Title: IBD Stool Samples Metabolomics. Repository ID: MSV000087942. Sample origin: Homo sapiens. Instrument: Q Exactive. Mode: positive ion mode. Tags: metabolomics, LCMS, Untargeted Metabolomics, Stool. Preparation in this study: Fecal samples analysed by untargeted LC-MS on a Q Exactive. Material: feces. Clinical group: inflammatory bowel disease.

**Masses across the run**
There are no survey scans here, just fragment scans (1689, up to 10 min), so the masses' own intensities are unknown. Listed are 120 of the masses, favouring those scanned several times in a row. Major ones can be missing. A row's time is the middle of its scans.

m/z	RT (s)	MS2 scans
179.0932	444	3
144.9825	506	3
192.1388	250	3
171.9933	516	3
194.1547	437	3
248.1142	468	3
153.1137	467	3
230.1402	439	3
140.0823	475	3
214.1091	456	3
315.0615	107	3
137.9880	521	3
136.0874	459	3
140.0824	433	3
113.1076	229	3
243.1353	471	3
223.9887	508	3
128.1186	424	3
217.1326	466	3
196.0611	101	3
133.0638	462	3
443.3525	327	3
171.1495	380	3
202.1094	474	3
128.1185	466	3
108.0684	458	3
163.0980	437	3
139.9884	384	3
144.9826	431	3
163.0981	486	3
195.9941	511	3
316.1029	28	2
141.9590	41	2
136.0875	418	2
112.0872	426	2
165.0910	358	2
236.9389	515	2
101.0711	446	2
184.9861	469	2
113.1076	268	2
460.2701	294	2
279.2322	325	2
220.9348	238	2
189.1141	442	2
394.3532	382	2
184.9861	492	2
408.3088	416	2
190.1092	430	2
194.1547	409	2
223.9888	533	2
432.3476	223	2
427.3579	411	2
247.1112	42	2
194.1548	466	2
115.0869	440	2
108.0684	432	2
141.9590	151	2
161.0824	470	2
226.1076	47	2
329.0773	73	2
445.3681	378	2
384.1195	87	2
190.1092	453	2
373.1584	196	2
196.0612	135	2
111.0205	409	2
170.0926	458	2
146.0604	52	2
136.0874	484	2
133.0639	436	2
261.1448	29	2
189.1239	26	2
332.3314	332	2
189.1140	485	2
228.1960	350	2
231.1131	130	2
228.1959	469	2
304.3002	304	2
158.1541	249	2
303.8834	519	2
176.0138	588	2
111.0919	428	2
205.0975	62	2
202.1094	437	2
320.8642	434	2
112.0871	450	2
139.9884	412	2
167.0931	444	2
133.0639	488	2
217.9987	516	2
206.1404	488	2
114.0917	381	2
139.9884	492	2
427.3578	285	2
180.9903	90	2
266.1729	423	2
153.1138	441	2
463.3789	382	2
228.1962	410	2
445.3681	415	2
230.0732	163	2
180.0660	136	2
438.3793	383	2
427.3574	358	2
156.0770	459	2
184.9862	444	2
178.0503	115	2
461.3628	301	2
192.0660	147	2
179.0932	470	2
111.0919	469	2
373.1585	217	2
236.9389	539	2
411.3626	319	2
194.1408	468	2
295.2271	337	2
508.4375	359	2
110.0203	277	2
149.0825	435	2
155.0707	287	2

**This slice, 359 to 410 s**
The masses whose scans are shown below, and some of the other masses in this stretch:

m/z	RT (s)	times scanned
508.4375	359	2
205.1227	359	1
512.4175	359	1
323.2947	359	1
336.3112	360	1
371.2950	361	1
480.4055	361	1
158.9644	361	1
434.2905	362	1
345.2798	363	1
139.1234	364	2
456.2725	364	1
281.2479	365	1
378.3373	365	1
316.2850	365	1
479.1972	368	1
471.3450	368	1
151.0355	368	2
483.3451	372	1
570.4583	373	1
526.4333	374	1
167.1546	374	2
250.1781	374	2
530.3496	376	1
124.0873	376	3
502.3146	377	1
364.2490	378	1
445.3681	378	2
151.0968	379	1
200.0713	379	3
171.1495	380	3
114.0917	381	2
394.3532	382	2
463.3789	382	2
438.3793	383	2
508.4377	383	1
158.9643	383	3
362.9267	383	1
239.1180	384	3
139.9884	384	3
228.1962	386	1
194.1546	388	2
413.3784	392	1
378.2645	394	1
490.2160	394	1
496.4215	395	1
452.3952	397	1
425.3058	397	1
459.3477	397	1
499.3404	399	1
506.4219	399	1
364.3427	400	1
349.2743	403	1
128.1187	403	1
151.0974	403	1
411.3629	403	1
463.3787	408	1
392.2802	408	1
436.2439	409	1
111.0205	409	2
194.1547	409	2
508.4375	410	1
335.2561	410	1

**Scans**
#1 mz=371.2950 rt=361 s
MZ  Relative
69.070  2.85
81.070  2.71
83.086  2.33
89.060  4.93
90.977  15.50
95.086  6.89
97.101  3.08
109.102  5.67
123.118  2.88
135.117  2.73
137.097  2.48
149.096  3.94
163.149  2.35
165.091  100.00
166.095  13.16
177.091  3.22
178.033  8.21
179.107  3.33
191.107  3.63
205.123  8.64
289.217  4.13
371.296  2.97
Assigned ions: 289.217 C19H29O2+, 205.123 C13H17O2+, 165.091 C10H13O2+, 109.102 C8H13+, 95.086 C7H11+. Ion formula C25H39O2+; adduct and structure open. Estimated probability 0.98.
Chance of each structure:
- 7% CC(=O)C(C)CCCC(C)CCCC1(C)CCc2c(C)c(O)c(C)c(C)c2O1 as [M+H-H2O]+
- 5% CCC(C)=CCCC(C)=CCCC1(C)CCc2c(C)c(O)c(C)c(C)c2O1 as [M+H]+ (in silico)
- 88% not listed

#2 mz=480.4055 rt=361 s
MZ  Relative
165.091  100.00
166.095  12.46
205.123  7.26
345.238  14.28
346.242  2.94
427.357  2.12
Fragments: 205.123 C13H17O2+, 165.091 C10H13O2+. Likely formula C29H50O4 ([M+NH4]+, ion C29H54NO4+). Estimated probability 0.97. Likely class: Prenol lipids.

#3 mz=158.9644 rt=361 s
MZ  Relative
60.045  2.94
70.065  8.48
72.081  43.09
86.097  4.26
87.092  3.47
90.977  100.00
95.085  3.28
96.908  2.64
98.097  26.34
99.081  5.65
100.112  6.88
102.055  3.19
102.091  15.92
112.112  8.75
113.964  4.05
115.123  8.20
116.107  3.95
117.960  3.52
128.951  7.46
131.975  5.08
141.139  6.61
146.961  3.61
Not annotated.

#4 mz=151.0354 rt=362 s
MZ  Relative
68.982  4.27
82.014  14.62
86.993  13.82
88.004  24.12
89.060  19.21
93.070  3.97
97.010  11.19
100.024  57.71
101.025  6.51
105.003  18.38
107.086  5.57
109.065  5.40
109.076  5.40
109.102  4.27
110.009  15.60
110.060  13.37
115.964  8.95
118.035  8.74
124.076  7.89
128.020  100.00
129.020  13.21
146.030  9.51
Probably not a sample metabolite as such: magnesium adduct ion, MgC5H7N2O2+. This scan alone may not settle the call. Estimated probability 0.80.

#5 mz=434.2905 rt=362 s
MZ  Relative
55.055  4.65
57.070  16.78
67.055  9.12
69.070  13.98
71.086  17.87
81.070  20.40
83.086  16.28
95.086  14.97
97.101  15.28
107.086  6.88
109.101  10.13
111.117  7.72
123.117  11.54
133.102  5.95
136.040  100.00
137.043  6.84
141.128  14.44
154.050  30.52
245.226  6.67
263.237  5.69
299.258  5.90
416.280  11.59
Fragments: 154.050 C7H8NO3+, 136.040 C7H6NO2+. Ion formula C25H40NO5+; adduct and structure open. Estimated probability 1.00. Likely class: Benzene and substituted derivatives.

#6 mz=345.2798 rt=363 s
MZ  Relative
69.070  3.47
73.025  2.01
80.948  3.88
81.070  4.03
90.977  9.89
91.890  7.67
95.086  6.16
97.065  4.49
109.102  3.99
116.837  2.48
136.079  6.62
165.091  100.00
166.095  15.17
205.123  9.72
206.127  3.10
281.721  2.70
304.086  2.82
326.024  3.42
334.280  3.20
Peaks explained: 205.123 C13H17O2+, 165.091 C10H13O2+, 97.065 C6H9O+, 95.086 C7H11+. Best ion formula, uncertain: C23H37O2+. Estimated probability 0.65.
Chance of each structure for C23H36O2 [M+H]+:
- 13% 2-dec-2-enyl-2,5,7,8-tetramethyl-3,4-dihydrochromen-6-ol, CCCCCCCC=CCC1(C)CCc2c(C)c(O)c(C)c(C)c2O1
- 5% Cc1c(C)c2c(c(C)c1O)CCC(C)(C(C)(C)CCC1CC1(C)C)O2
- 82% not listed

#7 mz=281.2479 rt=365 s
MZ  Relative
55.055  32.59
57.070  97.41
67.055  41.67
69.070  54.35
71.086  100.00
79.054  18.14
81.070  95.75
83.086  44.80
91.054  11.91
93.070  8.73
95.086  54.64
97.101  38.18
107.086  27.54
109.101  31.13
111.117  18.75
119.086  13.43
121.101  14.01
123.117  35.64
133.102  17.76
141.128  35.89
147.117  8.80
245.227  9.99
Assigned ions: 95.086 C7H11+, 81.070 C6H9+, 71.086 C5H11+, 57.070 C4H9+. Ion formula C18H33O2+; adduct and structure open. Estimated probability 1.00. Likely class: Fatty Acyls.

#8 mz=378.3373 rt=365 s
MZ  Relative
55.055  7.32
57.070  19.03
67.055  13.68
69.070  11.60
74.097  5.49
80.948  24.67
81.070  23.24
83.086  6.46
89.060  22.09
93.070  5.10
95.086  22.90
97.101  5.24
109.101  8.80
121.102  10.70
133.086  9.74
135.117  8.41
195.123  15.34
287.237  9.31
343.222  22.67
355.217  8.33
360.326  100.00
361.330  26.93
Fragment formulas: 360.326 C24H42NO+, 95.086 C7H11+, 81.070 C6H9+, 69.070 C5H9+, 67.055 C5H7+, 57.070 C4H9+. Ion formula C24H44NO2+; adduct and structure open. Estimated probability 1.00.

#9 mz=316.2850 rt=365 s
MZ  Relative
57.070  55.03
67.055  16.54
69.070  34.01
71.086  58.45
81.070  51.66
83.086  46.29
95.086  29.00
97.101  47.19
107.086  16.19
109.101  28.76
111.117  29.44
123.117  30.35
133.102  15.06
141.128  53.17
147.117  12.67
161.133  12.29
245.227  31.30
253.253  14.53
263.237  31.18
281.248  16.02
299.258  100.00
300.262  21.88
Fragment formulas: 299.258 C18H35O3+, 71.086 C5H11+. Ion formula C18H38NO3+; adduct and structure open. Estimated probability 1.00. Likely class: Fatty Acyls.

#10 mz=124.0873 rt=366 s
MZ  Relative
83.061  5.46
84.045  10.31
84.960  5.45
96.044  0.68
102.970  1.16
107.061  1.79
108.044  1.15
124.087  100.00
Mass differences fit NH3 to 107.061. Assigned ions: 107.061 C6H7N2+, 83.061 C4H7N2+. Best ion formula, uncertain: C6H10N3+.

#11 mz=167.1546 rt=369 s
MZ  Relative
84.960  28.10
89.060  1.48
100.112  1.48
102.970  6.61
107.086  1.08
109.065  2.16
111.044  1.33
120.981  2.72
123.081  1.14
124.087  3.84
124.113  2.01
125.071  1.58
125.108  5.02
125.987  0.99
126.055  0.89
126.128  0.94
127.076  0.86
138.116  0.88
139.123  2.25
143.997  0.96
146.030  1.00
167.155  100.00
Mass differences fit C3H6 to 125.108. Best ion formula, uncertain: C10H19N2+. The call may need more than this one scan.

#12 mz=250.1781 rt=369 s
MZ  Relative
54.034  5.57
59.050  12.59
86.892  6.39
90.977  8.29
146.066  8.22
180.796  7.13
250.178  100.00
Ion formula C13H25NNaO2+; adduct and structure open. This ion alone may not settle the call.

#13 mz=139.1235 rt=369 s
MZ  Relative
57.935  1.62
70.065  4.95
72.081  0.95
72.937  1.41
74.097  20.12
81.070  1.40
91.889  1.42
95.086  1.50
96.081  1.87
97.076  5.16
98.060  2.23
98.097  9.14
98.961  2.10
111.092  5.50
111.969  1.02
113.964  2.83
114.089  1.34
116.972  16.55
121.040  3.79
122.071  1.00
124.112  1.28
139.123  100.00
Mass differences fit C2H4 to 111.092, C3H6 to 97.076. Best ion formula, uncertain: C8H15N2+. This scan alone may not settle the call. Estimated probability 0.85.

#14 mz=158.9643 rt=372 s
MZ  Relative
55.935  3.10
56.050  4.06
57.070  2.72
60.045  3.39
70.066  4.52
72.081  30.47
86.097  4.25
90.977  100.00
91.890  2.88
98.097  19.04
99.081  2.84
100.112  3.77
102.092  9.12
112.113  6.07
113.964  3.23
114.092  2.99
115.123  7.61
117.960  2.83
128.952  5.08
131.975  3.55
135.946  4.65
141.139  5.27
Not annotated.

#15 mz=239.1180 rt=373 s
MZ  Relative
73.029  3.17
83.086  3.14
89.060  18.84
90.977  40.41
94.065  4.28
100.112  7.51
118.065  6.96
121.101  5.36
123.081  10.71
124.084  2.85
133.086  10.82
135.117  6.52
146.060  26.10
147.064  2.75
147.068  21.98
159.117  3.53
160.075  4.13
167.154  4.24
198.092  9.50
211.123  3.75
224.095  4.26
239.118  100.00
Best ion formula, uncertain: C15H15N2O+. The call may need more than this one scan.

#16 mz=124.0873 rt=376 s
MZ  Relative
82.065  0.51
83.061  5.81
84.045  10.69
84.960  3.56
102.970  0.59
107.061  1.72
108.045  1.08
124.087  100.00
Mass differences fit NH3 to 107.061. Assigned ions: 107.061 C6H7N2+, 83.061 C4H7N2+. Best ion formula, uncertain: C6H10N3+.

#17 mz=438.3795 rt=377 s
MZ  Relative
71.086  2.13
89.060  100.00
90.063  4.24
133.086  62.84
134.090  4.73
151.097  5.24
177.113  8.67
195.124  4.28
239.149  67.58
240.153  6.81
Assigned ions: 239.149 C10H23O6+, 151.097 C6H15O4+. Likely formula C23H48O6 ([M+NH4]+, ion C23H52NO6+). Estimated probability 0.89. Likely class: Organooxygen compounds.
Chance of each structure for C23H48O6 [M+NH4]+:
- 20% 2-[2-[2-[2-(2-tridecoxyethoxy)ethoxy]ethoxy]ethoxy]ethanol, CCCCCCCCCCCCCOCCOCCOCCOCCOCCO
- 11% CCCCCCCCCCCC(C)OCCOCCOCCOCCOCCO (in silico)
- 69% not listed

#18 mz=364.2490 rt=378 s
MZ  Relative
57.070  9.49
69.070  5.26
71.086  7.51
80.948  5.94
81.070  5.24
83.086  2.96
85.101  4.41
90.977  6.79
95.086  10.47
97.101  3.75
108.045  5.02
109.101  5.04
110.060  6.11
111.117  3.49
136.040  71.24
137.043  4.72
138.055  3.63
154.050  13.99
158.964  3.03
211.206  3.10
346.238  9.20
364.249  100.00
Ion formula C21H34NO4+; adduct and structure open. Estimated probability 1.00. Likely class: Benzene and substituted derivatives.

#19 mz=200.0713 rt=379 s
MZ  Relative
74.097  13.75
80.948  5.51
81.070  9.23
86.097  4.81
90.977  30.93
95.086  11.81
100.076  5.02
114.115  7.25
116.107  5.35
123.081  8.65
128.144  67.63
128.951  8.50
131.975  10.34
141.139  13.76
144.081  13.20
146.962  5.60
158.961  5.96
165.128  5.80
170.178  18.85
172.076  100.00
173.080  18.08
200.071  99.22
Mass differences fit CO to 172.076. By mass alone: 144.081 C10H10N+, 123.081 C8H11O+.

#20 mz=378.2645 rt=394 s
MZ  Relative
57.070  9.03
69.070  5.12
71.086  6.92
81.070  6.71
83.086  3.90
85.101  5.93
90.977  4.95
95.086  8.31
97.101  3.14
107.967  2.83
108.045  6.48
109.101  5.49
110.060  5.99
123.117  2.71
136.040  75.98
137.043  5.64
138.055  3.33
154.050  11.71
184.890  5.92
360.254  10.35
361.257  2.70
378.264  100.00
Peaks explained: 360.254 C22H34NO3+, 154.050 C7H8NO3+, 136.040 C7H6NO2+, 57.070 C4H9+. Ion formula C22H36NO4+; adduct and structure open. Estimated probability 1.00. Likely class: Benzene and substituted derivatives.

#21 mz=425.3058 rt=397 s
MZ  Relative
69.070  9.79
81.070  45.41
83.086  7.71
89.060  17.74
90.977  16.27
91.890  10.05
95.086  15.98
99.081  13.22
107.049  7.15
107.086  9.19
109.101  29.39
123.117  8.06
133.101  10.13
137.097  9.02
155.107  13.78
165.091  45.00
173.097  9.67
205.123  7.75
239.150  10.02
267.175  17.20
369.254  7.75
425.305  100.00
Fragments: 267.175 C19H23O+, 165.091 C10H13O2+, 155.107 C9H15O2+, 109.101 C8H13+, 95.086 C7H11+, 81.070 C6H9+. Likely formula C28H40O3 ([M+H]+, ion C28H41O3+). Estimated probability 0.77. Likely class: Steroids and steroid derivatives.

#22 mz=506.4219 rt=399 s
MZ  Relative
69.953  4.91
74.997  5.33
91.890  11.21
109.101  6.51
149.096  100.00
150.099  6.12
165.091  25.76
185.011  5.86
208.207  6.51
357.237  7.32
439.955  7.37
By mass alone: 165.091 C10H13O2+, 149.096 C10H13O+, 109.101 C8H13+. Ranked ion formulas (unconfirmed): C31H56NO4+ 0.29.

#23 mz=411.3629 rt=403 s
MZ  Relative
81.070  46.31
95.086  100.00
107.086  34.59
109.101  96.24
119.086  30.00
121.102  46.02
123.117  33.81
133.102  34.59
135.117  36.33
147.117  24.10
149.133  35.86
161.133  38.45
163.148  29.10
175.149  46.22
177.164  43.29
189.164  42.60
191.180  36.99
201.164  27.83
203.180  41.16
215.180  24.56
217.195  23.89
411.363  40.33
Assigned ions: 175.149 C13H19+, 109.101 C8H13+, 95.086 C7H11+, 81.070 C6H9+. Ion formula C29H47O+; adduct and structure open. Estimated probability 0.98.

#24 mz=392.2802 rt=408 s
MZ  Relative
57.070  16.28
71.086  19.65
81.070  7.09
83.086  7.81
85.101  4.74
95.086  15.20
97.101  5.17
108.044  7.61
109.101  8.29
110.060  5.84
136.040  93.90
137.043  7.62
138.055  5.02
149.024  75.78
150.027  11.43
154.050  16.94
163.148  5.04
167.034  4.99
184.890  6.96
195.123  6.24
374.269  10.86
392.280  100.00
Fragment formulas: 149.024 C8H5O3+, 136.040 C7H6NO2+, 71.086 C5H11+. Ion formula C23H38NO4+; adduct and structure open. Estimated probability 1.00. Likely class: Benzene and substituted derivatives.

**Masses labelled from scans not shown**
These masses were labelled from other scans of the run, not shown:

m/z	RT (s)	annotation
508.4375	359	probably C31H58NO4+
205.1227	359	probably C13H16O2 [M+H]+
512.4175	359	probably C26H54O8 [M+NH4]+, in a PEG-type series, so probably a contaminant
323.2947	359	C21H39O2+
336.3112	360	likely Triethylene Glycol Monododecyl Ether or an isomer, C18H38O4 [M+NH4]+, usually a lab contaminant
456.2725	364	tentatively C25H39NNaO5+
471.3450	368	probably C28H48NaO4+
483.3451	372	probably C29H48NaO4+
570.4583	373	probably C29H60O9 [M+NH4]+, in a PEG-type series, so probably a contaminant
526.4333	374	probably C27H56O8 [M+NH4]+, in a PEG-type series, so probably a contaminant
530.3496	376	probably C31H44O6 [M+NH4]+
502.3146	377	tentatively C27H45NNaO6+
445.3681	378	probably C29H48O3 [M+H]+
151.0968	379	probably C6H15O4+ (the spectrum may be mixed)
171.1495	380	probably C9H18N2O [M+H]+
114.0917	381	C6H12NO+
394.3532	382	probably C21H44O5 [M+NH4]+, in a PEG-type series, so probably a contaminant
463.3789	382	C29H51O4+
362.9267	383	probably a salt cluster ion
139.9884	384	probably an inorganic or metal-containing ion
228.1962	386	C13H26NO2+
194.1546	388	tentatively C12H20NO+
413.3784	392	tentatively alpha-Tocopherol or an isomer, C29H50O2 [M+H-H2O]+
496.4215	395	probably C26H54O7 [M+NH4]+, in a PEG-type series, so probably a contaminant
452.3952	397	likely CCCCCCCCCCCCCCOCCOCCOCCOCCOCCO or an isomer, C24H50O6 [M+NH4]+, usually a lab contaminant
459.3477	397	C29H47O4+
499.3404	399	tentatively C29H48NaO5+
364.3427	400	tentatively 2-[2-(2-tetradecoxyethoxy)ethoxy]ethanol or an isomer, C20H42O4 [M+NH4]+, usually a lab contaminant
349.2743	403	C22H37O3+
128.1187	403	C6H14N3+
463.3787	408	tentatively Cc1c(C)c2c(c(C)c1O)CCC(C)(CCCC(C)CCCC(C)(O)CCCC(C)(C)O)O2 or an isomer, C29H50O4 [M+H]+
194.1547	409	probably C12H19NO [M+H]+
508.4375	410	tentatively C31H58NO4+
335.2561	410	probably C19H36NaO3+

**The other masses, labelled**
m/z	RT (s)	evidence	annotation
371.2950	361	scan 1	C25H39O2+
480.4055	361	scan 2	probably C29H50O4 [M+NH4]+
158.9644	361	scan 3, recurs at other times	unknown (perhaps background, or a peak's tail)
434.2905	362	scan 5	C25H40NO5+
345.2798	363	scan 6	tentatively C23H37O2+
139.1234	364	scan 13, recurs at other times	tentatively C8H15N2+ (perhaps background, or a peak's tail)
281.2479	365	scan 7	C18H33O2+
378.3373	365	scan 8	C24H44NO2+
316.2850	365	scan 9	C18H38NO3+
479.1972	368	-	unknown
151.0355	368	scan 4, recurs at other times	probably a magnesium adduct ion (perhaps background, or a peak's tail)
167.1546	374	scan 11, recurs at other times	tentatively C10H19N2+ (perhaps background, or a peak's tail)
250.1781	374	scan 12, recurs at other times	probably C13H25NNaO2+ (perhaps background, or a peak's tail)
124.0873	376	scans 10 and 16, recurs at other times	tentatively C6H10N3+ (perhaps background, or a peak's tail)
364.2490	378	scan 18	C21H34NO4+
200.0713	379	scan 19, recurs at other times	unknown (perhaps background, or a peak's tail)
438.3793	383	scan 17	probably C23H48O6 [M+NH4]+, in a PEG-type series, so probably a contaminant
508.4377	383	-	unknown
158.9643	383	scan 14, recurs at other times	unknown (perhaps background, or a peak's tail)
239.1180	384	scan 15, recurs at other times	tentatively C15H15N2O+ (perhaps background, or a peak's tail)
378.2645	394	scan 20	C22H36NO4+
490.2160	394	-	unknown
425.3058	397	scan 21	probably C28H40O3 [M+H]+
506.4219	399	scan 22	unknown
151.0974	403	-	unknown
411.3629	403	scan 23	C29H47O+
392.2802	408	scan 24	C23H38NO4+
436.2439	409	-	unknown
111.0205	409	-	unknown